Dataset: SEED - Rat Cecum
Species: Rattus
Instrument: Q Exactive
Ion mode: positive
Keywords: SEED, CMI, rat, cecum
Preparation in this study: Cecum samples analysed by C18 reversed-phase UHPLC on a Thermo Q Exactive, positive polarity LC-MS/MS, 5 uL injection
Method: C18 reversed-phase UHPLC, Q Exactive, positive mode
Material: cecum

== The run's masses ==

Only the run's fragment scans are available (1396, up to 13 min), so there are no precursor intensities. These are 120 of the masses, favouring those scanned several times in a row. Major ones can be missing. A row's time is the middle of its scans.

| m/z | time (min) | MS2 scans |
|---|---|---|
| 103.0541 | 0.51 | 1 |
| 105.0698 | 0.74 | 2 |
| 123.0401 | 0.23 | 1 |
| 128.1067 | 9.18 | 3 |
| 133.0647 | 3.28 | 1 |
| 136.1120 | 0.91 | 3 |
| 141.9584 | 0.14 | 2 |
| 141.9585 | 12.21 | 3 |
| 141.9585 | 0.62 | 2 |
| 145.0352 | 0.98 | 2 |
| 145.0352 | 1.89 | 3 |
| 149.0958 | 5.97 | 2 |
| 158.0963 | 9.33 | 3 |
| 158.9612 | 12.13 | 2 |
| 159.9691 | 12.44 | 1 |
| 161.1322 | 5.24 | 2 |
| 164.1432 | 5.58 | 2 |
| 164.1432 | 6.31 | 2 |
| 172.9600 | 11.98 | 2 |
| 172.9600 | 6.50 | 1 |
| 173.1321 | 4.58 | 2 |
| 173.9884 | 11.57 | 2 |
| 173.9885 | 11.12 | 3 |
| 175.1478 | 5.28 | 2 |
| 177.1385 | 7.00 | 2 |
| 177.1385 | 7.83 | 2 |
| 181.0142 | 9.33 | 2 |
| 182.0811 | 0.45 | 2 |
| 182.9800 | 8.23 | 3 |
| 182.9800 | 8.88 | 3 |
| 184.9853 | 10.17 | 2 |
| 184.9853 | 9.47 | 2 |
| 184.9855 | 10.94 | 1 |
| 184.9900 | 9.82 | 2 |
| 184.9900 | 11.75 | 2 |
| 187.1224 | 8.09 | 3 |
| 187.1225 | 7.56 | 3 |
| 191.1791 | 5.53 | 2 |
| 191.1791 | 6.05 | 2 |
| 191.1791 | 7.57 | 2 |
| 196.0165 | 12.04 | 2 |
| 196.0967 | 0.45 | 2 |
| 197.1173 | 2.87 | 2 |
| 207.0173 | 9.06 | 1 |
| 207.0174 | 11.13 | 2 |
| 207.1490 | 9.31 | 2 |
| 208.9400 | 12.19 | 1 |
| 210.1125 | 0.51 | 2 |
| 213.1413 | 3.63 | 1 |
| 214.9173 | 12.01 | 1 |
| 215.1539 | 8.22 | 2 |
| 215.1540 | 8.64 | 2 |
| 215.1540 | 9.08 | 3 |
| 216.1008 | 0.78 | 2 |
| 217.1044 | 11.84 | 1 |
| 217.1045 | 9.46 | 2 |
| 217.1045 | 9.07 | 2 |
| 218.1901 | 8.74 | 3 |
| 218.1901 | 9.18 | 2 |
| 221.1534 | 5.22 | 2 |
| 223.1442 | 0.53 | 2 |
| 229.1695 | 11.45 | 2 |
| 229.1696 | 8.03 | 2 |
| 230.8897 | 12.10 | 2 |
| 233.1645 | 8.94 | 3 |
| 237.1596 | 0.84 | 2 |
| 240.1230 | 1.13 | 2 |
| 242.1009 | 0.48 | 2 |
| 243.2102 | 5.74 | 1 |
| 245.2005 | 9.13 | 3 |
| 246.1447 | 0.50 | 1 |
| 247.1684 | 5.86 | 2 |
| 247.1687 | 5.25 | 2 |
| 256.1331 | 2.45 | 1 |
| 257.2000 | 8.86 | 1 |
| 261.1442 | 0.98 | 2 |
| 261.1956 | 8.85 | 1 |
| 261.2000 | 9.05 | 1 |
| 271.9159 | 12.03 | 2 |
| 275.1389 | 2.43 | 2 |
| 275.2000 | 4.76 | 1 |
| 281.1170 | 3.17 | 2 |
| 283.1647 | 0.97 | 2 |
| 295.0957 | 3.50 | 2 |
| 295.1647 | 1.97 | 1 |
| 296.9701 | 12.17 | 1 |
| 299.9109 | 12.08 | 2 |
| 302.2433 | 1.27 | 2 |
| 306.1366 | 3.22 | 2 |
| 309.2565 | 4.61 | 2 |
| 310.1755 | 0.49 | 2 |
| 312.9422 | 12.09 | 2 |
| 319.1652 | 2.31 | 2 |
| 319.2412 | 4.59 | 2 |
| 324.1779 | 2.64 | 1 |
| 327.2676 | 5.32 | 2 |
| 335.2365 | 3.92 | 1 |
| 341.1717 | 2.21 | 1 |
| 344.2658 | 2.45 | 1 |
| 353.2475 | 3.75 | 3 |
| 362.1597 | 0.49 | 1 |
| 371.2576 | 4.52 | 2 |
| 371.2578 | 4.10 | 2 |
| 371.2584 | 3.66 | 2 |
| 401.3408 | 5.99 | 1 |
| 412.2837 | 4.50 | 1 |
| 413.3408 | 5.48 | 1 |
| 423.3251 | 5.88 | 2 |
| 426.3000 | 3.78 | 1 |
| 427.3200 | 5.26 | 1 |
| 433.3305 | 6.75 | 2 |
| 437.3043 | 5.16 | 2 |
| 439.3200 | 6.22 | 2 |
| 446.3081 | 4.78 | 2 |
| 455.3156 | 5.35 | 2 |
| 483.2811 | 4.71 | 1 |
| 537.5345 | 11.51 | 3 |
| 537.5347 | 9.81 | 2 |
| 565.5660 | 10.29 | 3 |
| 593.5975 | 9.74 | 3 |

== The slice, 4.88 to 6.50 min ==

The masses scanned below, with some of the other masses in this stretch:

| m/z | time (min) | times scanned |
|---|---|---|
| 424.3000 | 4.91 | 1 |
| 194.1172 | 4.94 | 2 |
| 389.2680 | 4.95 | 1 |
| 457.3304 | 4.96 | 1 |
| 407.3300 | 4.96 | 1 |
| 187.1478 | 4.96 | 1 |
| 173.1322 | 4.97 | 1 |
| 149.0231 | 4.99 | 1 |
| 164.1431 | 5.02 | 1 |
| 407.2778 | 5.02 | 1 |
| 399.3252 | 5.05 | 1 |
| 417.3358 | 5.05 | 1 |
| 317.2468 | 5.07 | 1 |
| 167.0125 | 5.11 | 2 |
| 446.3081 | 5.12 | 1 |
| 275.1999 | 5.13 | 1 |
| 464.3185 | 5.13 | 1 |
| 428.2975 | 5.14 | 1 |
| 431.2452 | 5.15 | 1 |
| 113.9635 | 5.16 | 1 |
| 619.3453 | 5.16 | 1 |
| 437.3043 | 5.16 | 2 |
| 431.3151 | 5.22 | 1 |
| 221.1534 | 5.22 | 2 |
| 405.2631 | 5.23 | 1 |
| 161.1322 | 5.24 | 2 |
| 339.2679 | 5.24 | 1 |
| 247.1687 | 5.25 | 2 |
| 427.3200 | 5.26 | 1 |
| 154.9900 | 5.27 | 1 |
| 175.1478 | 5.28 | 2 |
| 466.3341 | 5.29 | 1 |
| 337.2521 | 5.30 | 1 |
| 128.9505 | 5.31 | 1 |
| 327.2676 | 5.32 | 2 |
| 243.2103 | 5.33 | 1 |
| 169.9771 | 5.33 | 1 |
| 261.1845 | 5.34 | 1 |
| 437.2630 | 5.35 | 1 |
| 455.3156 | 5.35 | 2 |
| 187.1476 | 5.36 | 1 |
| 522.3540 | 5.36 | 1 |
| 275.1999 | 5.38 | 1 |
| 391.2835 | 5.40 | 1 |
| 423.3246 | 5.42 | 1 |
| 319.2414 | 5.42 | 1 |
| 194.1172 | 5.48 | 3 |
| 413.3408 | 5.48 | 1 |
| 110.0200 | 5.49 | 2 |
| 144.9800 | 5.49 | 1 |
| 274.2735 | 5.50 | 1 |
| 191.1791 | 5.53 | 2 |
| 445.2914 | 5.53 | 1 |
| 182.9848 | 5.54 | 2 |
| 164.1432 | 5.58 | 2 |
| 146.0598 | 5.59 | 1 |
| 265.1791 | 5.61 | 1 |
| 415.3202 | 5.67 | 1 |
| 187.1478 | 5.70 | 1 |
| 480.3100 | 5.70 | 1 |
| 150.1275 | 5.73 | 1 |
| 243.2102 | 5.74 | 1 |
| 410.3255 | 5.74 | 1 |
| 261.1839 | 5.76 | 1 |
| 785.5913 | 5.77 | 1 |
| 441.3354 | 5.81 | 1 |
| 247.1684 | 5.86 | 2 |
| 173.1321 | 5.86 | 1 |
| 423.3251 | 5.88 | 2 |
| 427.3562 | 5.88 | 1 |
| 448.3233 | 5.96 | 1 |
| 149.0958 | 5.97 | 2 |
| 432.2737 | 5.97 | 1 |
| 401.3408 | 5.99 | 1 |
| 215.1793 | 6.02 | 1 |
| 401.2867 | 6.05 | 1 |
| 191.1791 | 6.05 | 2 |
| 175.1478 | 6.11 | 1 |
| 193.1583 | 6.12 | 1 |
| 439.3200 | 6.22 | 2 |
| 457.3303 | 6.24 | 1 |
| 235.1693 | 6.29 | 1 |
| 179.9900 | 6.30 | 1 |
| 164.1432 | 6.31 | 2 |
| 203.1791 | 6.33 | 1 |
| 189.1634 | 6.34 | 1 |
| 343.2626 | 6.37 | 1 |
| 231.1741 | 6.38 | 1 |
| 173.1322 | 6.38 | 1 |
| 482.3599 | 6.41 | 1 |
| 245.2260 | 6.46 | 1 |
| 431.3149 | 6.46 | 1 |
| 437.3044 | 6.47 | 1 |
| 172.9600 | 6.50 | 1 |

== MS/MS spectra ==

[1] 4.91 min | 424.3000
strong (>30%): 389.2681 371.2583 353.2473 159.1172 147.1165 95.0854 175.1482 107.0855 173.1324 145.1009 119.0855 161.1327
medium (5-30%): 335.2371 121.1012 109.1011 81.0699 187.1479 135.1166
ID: Fragments with one fitting formula: 173.1324 C13H17+, 159.1172 C12H15+, 147.1165 C11H15+, 107.0855 C8H11+, 95.0854 C7H11+. No confident formula. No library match.

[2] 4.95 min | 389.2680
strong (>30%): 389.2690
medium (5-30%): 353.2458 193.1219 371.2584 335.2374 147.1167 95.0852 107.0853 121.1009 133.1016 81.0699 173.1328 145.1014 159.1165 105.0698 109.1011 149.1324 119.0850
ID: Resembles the [M+H-H2O]+ spectrum of Deoxycholic acid (CC(CCC(=O)O)C1CCC2C3CCC4CC(O)CCC4(C)C3CC(O)C12C, m/z 375.2894); the precursor differs by +O -H2. That gives C24H37O4+. The scaffold is a hypothesis.

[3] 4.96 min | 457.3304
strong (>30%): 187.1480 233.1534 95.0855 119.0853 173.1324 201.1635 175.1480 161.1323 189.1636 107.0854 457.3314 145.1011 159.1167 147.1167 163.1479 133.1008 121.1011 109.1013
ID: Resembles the [M+H-H2O]+ spectrum of Asiatic Acid (CC1CCC2(C(=O)O)CCC3(C)C(=CCC4C5(C)CC(O)C(O)C(C)(CO)C5CCC43C)C2C1C, m/z 471.3469); the precursor differs by -CH2. That gives C29H45O4+. The scaffold is a hypothesis.

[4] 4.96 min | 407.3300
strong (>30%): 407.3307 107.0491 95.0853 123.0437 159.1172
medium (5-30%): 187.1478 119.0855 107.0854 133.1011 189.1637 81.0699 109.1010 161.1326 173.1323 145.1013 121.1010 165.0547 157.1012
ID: Peaks explained: 159.1172 C12H15+, 107.0491 C7H7O+, 95.0853 C7H11+. Composition C29H43O+; not identified further.

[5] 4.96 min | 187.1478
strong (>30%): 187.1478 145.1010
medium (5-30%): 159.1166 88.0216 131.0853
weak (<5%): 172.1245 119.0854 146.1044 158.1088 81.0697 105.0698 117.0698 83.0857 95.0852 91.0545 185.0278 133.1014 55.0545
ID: Composition C14H19+; not identified further.

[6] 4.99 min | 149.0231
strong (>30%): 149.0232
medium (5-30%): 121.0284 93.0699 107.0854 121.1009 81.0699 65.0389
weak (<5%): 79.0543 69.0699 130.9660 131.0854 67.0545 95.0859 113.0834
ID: Neutral losses: CO to 121.0284. Composition C8H5O3+; not identified further.

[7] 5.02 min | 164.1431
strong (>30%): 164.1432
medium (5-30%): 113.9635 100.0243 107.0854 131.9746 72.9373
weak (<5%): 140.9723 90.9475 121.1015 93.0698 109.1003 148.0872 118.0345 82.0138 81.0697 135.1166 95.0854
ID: Composition C11H18N+; not identified further. A better scan would help confirm this.

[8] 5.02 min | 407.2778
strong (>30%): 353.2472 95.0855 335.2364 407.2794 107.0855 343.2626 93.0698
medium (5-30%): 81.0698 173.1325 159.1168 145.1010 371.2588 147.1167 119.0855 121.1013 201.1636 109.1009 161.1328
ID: C24H39O5+; most likely C24H38O5 as [M+H]+. No structure assigned.
Ranked candidates for C24H38O5 [M+H]+: CC(CCC(=O)O)C1CCC2C3C(=O)C(O)C4CC(O)CCC4(C)C3CCC12C, p=14%; 3alpha,12beta-Dihydroxy-11-oxo-5beta-cholan-24-oic Acid, CC(CCC(=O)O)C1CCC2C3CCC4CC(O)CCC4(C)C3C(=O)C(O)C12C, p=6%; 7-Ketodeoxycholic acid, CC(CCC(=O)O)C1CCC2C3C(=O)CC4CC(O)CCC4(C)C3CC(O)C12C, p=4%; CC(CCC(=O)O)C1CCC2C3CCC4CC(O)CCC4(C)C3CC(=O)OC12C, p=4%; something else, p=72%

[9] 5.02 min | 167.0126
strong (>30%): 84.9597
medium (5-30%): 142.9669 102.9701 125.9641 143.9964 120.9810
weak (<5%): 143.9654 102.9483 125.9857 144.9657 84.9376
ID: Reads as inorganic or metal-containing ion.

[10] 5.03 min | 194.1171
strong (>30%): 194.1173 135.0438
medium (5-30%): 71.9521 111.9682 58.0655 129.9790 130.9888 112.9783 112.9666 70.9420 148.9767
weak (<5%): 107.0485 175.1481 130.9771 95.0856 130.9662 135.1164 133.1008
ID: Neutral losses: C3H9N to 135.0438. C11H16NO2+; most likely C11H16NO2 as [M]+. No structure assigned.

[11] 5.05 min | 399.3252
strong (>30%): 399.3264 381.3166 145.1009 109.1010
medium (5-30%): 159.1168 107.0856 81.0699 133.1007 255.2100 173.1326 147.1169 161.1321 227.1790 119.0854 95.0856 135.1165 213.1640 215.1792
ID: Fragment formulas: 145.1009 C11H13+, 109.1010 C8H13+. Composition C27H43O2+; not identified further. Likely class: Steroids and steroid derivatives.

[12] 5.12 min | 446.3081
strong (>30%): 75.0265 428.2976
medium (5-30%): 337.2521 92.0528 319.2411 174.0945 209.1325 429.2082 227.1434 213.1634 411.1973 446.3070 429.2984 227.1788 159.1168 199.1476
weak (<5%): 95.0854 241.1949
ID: Neutral losses: H2O to 428.2976. [M+H-2H2O]+ of C27H47NO4S; best candidate, uncertain: CSCCNC(=O)CCC(C)C1CCC2C3C(O)CC4CC(O)CCC4(C)C3CC(O)C12C.
Ranked candidates for C27H47NO4S [M+H-2H2O]+: CSCCNC(=O)CCC(C)C1CCC2C3C(O)CC4CC(O)CCC4(C)C3CC(O)C12C, p=67%; something else, p=33%

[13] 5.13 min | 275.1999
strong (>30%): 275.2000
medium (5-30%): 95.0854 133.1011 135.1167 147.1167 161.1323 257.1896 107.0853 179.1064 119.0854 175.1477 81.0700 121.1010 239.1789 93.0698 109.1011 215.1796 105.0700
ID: Neutral losses: H2O to 257.1896, 2 H2O to 239.1789, C2H4O2 to 215.1796. Fragments with one fitting formula: 161.1323 C12H17+, 147.1167 C11H15+, 135.1167 C10H15+, 133.1011 C10H13+, 95.0854 C7H11+. No confident formula. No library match.

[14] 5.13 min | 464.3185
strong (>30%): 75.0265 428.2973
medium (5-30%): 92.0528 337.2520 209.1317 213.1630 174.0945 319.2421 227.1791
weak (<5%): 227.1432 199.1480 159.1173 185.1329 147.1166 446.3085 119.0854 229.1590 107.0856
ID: Appears at about the same time as scan 12, and the two masses fit one molecule, C27H47NO4S, as [M+H-2H2O]+ there and [M+H-H2O]+ here. Neutral losses: 2 H2O to 428.2973. [M+H-H2O]+ of C27H47NO4S; best candidate, uncertain: CSCCNC(=O)CCC(C)C1CCC2C3C(O)CC4CC(O)CCC4(C)C3CC(O)C12C. A better scan would help confirm this.
Ranked candidates for C27H47NO4S [M+H-H2O]+: CSCCNC(=O)CCC(C)C1CCC2C3C(O)CC4CC(O)CCC4(C)C3CC(O)C12C, p=54%; CSCCNC(=O)CCC(C)C1CCC2C3C(O)C(O)C4CC(O)CCC4(C)C3CCC12C, p=8%; something else, p=38%

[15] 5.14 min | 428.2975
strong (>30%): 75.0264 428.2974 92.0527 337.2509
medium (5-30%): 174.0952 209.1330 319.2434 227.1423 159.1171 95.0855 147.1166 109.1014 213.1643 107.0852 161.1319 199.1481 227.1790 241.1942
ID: Ion formula probably C27H42NOS+.
Ranked candidates for C27H45NO3S [M+H-2H2O]+: CSCCNC(=O)CCC(C)C1CCC2C3C=CC4CC(O)CCC4(C)C3CC(O)C12C (in silico), p=19%; something else, p=81%

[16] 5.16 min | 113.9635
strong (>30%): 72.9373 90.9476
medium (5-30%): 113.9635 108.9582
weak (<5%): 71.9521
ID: Reads as inorganic or metal-containing ion.

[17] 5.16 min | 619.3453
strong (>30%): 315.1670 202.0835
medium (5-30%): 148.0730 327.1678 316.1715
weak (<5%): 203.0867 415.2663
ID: Fragments: 327.1678 C17H24N2NaO3+, 202.0835 C10H13NNaO2+, 148.0730 C7H11NNaO+. [M+Na]+ of C33H48N4O6, probably Stercobilinogen, CCC1C(=O)NC(Cc2[nH]c(Cc3[nH]c(CC4NC(=O)C(C)C4CC)c(C)c3CCC(=O)O)c(CCC(=O)O)c2C)C1C.
Ranked candidates for C33H48N4O6 [M+Na]+: Stercobilinogen, CCC1C(=O)NC(Cc2[nH]c(Cc3[nH]c(CC4NC(=O)C(C)C4CC)c(C)c3CCC(=O)O)c(CCC(=O)O)c2C)C1C, p=77%; something else, p=23%

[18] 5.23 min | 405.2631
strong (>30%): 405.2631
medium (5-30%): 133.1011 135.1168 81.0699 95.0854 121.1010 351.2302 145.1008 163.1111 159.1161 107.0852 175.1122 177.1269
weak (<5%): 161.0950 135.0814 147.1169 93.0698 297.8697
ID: Assigned ions: 135.1168 C10H15+, 133.1011 C10H13+, 95.0854 C7H11+, 81.0699 C6H9+. [M+H]+ of C24H36O5; a weak lead is 6,7-diketolithocholic acid, CC(CCC(=O)O)C1CCC2C3C(=O)C(=O)C4CC(O)CCC4(C)C3CCC12C or something close to it.
Ranked candidates for C24H36O5 [M+H]+: 6,7-diketolithocholic acid, CC(CCC(=O)O)C1CCC2C3C(=O)C(=O)C4CC(O)CCC4(C)C3CCC12C, p=15%; 2beta,3beta-Dihydroxy-6-oxo-5alpha-chol-7-en-24-oic acid, CC(CCC(=O)O)C1CCC2C3=CC(=O)C4CC(O)C(O)CC4(C)C3CCC21C, p=9%; CC(CCC(=O)O)C1CCC2C3C(=O)CC4=CC(O)CC(O)C4(C)C3CCC12C, p=9%; CC(CCC(=O)O)C1CCC2C3CCC4CC(O)C(=O)C(=O)C4(C)C3CCC12C, p=4%; something else, p=63%

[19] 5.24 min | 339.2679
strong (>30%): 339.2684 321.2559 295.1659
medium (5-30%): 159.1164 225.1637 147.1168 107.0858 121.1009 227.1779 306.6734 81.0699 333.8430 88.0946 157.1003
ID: Assigned ions: 321.2559 C24H33+, 225.1637 C17H21+, 159.1164 C12H15+. Ion formula probably C24H35O+.
Ranked candidates for C24H34O [M+H]+: CC12CCC3C(CCC4CC(=C5C=CC=C5)CCC43C)C1CCC2O, p=10%; C=C1C(=CC=C2CCCC3(C)C(CC#CCC)CCC23)CCCC1O, p=5%; something else, p=85%

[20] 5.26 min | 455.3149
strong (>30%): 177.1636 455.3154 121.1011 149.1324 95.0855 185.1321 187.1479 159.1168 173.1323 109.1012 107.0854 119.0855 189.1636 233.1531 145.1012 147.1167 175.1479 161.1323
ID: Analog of Platanic acid (CC(=O)C1CCC2(C(=O)O)CCC3(C)C(CCC4C5(C)CCC(O)C(C)(C)C5CCC43C)C12); mass difference -4.0313, -H4. Ion C29H43O4+, neutral C29H42O4. Suggests four fewer hydrogens (two more double bonds or rings). The scaffold is a hypothesis.

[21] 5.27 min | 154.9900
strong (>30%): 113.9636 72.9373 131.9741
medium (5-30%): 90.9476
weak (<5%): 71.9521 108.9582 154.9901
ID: Reads as inorganic or metal-containing ion.

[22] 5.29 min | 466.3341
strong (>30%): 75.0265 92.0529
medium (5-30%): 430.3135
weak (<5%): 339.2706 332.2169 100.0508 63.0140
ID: Neutral losses: 2 H2O to 430.3135. Fragment formulas: 430.3135 C27H44NOS+, 92.0529 C3H10NS+, 75.0265 C3H7S+. [M+H]+ of C27H47NO3S; a weak lead is CSCCNC(=O)CCC(C)C1CCC2C3C(O)CC4CC(O)CCC4(C)C3CCC12C or something close to it.
Ranked candidates for C27H47NO3S [M+H]+: CSCCNC(=O)CCC(C)C1CCC2C3C(O)CC4CC(O)CCC4(C)C3CCC12C, p=20%; CSCCNC(=O)CCC(C)C1CCC2C3CCC4CC(O)CCC4(C)C3CC(O)C12C, p=8%; CSCCNC(=O)CCC(C)C1CCC2C3CC(O)C4CC(O)CCC4(C)C3CCC12C (in silico), p=5%; something else, p=67%

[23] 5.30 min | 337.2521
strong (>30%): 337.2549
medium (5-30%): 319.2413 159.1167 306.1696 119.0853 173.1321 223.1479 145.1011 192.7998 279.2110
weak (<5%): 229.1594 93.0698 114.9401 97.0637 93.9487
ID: Neutral losses: H2O to 319.2413. Fragments with one fitting formula: 173.1321 C13H17+, 159.1167 C12H15+, 145.1011 C11H13+, 119.0853 C9H11+, 93.0698 C7H9+. No confident formula. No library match.

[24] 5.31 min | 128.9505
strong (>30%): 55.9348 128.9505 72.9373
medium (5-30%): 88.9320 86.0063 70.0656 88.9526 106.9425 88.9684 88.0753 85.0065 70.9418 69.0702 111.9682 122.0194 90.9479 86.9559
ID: Reads as iron adduct ion (FeC2H3NO2+).

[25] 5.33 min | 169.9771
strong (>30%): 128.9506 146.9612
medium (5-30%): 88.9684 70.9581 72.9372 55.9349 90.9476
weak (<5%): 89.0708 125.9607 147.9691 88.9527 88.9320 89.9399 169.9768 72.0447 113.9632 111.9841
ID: Reads as inorganic or metal-containing ion.

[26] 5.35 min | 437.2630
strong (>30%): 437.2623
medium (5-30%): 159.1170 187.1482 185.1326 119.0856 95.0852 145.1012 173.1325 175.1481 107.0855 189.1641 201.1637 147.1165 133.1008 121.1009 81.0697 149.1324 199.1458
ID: Fragments with one fitting formula: 173.1325 C13H17+, 159.1170 C12H15+, 145.1012 C11H13+, 119.0856 C9H11+, 95.0852 C7H11+. Candidate ion formulas, none certain: C23H37N2O6+ 0.26. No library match.

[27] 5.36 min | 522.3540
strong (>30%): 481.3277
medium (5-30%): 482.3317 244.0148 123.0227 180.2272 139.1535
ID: Ion formula probably C26H53NO7P+. Likely class: Glycerophospholipids.

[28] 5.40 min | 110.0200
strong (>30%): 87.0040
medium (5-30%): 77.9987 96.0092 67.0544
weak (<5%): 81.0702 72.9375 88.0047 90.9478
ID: Reads as inorganic or metal-containing ion. A better scan would help confirm this.

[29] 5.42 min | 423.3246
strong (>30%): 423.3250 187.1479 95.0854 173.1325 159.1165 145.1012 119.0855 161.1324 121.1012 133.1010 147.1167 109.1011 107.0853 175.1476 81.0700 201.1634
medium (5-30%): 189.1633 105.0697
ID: Fragments: 187.1479 C14H19+, 173.1325 C13H17+, 95.0854 C7H11+. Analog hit: enoxolone | CC1(C(=O)O)CCC2(C)CCC3(C)C(=CC(=O)C4C5(C)CCC(O)C(C)(C)C5CCC43C)C2C1 | [M+H-H2O]+ | delta -30.0106 | -CH2O. That gives C29H43O2+. The link is tentative.

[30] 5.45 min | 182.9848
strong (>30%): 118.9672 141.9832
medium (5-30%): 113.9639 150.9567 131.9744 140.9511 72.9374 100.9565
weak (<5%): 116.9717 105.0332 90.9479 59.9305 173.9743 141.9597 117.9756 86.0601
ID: Reads as inorganic or metal-containing ion.

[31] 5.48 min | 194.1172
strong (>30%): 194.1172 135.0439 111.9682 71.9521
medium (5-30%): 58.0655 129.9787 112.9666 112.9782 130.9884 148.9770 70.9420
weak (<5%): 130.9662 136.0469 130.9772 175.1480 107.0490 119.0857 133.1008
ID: Neutral losses: C3H9N to 135.0439. C11H16NO2+; most likely C11H16NO2 as [M]+. No structure assigned.

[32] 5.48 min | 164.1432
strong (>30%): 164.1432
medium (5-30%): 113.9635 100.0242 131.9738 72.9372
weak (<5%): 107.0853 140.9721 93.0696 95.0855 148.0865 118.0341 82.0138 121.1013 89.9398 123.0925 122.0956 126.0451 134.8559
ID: Composition C11H18N+; not identified further. This ion alone may not settle the call.

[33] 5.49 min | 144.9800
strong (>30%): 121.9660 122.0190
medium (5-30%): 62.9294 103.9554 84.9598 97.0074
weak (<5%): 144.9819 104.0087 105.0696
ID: Reads as inorganic or metal-containing ion.

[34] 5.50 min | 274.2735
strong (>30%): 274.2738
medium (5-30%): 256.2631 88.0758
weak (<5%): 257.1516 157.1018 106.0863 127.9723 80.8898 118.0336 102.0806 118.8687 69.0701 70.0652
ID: Neutral losses: H2O to 256.2631. Composition C16H36NO2+; not identified further.

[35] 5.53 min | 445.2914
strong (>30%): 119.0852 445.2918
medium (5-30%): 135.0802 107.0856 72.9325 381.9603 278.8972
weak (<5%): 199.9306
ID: Fragments with one fitting formula: 135.0802 C9H11O+, 119.0852 C9H11+, 107.0856 C8H11+. Candidate ion formulas, none certain: C25H42NaO5+ 0.13. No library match.

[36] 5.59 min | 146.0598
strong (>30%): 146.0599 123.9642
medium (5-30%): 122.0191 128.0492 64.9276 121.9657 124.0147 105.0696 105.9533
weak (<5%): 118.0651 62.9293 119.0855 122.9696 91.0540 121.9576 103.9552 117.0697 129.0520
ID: Neutral losses: H2O to 128.0492. Composition C9H8NO+; not identified further.

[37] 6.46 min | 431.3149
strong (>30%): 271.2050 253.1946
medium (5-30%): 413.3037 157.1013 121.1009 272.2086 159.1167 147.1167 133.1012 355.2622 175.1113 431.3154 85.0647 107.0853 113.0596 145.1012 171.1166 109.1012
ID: Assigned product ions: 271.2050 C19H27O+, 253.1946 C19H25+, 157.1013 C12H13+, 121.1009 C9H13+. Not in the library, but it fragments like diosgenin (CC1CCC2(OC1)OC1CC3C4CC=C5CC(O)CCC5(C)C4CCC3(C)C1C2C) offset by +15.9949 = +O. Likely C27H42O4, observed as [M+H]+. Reads as an extra oxygen (hydroxylated or oxidized form). The formula is firmer than the structure.

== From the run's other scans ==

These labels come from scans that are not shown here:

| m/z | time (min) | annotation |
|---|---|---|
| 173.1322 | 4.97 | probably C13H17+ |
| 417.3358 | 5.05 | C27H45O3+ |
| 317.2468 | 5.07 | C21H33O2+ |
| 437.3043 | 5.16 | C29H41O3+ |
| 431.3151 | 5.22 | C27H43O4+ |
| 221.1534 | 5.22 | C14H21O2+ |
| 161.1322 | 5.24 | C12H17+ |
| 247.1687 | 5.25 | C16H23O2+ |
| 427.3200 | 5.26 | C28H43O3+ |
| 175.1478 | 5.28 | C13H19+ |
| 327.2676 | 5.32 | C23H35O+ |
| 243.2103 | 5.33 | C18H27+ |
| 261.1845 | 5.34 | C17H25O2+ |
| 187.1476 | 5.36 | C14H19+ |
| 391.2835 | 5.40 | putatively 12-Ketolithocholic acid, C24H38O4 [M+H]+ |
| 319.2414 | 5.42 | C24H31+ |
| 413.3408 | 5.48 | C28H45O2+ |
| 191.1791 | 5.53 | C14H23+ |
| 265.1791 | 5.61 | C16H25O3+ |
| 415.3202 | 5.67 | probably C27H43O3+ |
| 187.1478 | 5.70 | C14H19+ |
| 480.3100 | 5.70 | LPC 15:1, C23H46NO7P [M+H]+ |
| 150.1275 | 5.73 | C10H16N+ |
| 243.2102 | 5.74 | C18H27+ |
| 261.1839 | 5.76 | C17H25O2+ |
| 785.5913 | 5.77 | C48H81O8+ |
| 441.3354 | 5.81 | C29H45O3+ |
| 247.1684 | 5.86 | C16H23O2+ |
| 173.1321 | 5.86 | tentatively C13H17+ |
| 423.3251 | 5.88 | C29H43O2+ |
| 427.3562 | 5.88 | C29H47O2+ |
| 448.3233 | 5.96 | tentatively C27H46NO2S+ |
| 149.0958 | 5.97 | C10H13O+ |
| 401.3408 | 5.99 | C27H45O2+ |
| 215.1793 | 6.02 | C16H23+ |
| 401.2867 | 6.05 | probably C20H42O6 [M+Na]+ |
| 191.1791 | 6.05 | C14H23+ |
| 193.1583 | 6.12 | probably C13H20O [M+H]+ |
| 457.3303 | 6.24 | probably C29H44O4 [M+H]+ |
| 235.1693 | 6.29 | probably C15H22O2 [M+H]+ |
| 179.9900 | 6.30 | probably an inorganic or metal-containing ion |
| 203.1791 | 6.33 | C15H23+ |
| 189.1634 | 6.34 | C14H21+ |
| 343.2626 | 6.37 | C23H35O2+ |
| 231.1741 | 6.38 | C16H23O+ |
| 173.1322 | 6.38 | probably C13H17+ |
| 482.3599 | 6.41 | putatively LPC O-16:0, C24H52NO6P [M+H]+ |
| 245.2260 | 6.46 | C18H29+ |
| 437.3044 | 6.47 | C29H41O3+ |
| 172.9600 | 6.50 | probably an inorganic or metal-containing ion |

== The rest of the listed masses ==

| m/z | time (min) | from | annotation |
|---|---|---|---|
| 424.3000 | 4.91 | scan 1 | no label |
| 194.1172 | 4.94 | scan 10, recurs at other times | probably C11H16NO2 [M]+ (perhaps background, or a peak's tail) |
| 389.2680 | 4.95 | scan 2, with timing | probably [M+H-H2O]+ of the molecule that gives 407.2778 (C24H38O5) |
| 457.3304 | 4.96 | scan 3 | C29H45O4+ |
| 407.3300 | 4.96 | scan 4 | C29H43O+ |
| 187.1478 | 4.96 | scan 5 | C14H19+ |
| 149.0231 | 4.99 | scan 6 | probably C8H5O3+ |
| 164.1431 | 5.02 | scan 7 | probably C11H18N+ |
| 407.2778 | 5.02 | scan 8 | probably C24H38O5 [M+H]+ |
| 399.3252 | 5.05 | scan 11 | C27H43O2+ |
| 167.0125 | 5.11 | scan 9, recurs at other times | probably an inorganic or metal-containing ion (perhaps background, or a peak's tail) |
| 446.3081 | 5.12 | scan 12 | tentatively CSCCNC(=O)CCC(C)C1CCC2C3C(O)CC4CC(O)CCC4(C)C3CC(O)C12C, C27H47NO4S [M+H-2H2O]+ |
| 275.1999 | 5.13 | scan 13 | no label |
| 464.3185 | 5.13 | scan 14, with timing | probably [M+H-H2O]+ of the molecule that gives 446.3081 (C27H47NO4S) |
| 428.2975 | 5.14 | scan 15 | tentatively C27H42NOS+ |
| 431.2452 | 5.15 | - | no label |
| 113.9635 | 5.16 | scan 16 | probably an inorganic or metal-containing ion |
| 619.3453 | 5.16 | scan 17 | likely Stercobilinogen, C33H48N4O6 [M+Na]+ |
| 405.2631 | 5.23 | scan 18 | tentatively 6,7-diketolithocholic acid or an isomer, C24H36O5 [M+H]+ |
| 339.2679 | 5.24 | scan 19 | tentatively C24H35O+ |
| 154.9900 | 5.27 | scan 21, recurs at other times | probably an inorganic or metal-containing ion (perhaps background, or a peak's tail) |
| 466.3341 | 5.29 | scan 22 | tentatively CSCCNC(=O)CCC(C)C1CCC2C3C(O)CC4CC(O)CCC4(C)C3CCC12C or an isomer, C27H47NO3S [M+H]+ |
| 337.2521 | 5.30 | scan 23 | no label |
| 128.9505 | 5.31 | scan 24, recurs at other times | probably an iron adduct ion (perhaps background, or a peak's tail) |
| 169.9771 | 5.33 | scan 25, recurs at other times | probably an inorganic or metal-containing ion (perhaps background, or a peak's tail) |
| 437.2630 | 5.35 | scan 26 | no label |
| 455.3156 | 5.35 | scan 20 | C29H43O4+ |
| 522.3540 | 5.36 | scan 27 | tentatively C26H53NO7P+ |
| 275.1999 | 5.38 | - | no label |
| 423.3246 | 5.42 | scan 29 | C29H43O2+ |
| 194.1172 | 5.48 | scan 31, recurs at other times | probably C11H16NO2 [M]+ (perhaps background, or a peak's tail) |
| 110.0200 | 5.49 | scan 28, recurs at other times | probably an inorganic or metal-containing ion (perhaps background, or a peak's tail) |
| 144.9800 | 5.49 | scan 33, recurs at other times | probably an inorganic or metal-containing ion (perhaps background, or a peak's tail) |
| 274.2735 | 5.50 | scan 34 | probably C16H36NO2+ |
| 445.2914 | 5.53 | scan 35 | no label |
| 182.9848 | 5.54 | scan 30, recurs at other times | probably an inorganic or metal-containing ion (perhaps background, or a peak's tail) |
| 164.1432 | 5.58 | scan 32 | probably C11H18N+ |
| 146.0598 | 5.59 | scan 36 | probably C9H8NO+ |
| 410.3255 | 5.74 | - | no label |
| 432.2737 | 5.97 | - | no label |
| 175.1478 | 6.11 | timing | probably [M+H-H2O]+ of the molecule that gives 193.1583 (C13H20O) |
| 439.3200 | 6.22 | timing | probably [M+H-H2O]+ of the molecule that gives 457.3303 (C29H44O4) |
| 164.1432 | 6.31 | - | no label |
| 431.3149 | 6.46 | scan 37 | probably C27H42O4 [M+H]+ |

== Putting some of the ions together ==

- At 5.02 min, 2 masses probably come from one molecule, C24H38O5: 407.2778 [M+H]+ and 389.2680 [M+H-H2O]+.
- At 5.12 min, 2 masses probably come from one molecule, tentatively CSCCNC(=O)CCC(C)C1CCC2C3C(O)CC4CC(O)CCC4(C)C3CC(O)C12C (C27H47NO4S): 446.3081 [M+H-2H2O]+ and 464.3185 [M+H-H2O]+.
- At 6.12 min, 2 masses probably come from one molecule, C13H20O: 193.1583 [M+H]+ and 175.1478 [M+H-H2O]+.
- At 6.24 min, 2 masses probably come from one molecule, C29H44O4: 457.3303 [M+H]+ and 439.3200 [M+H-H2O]+.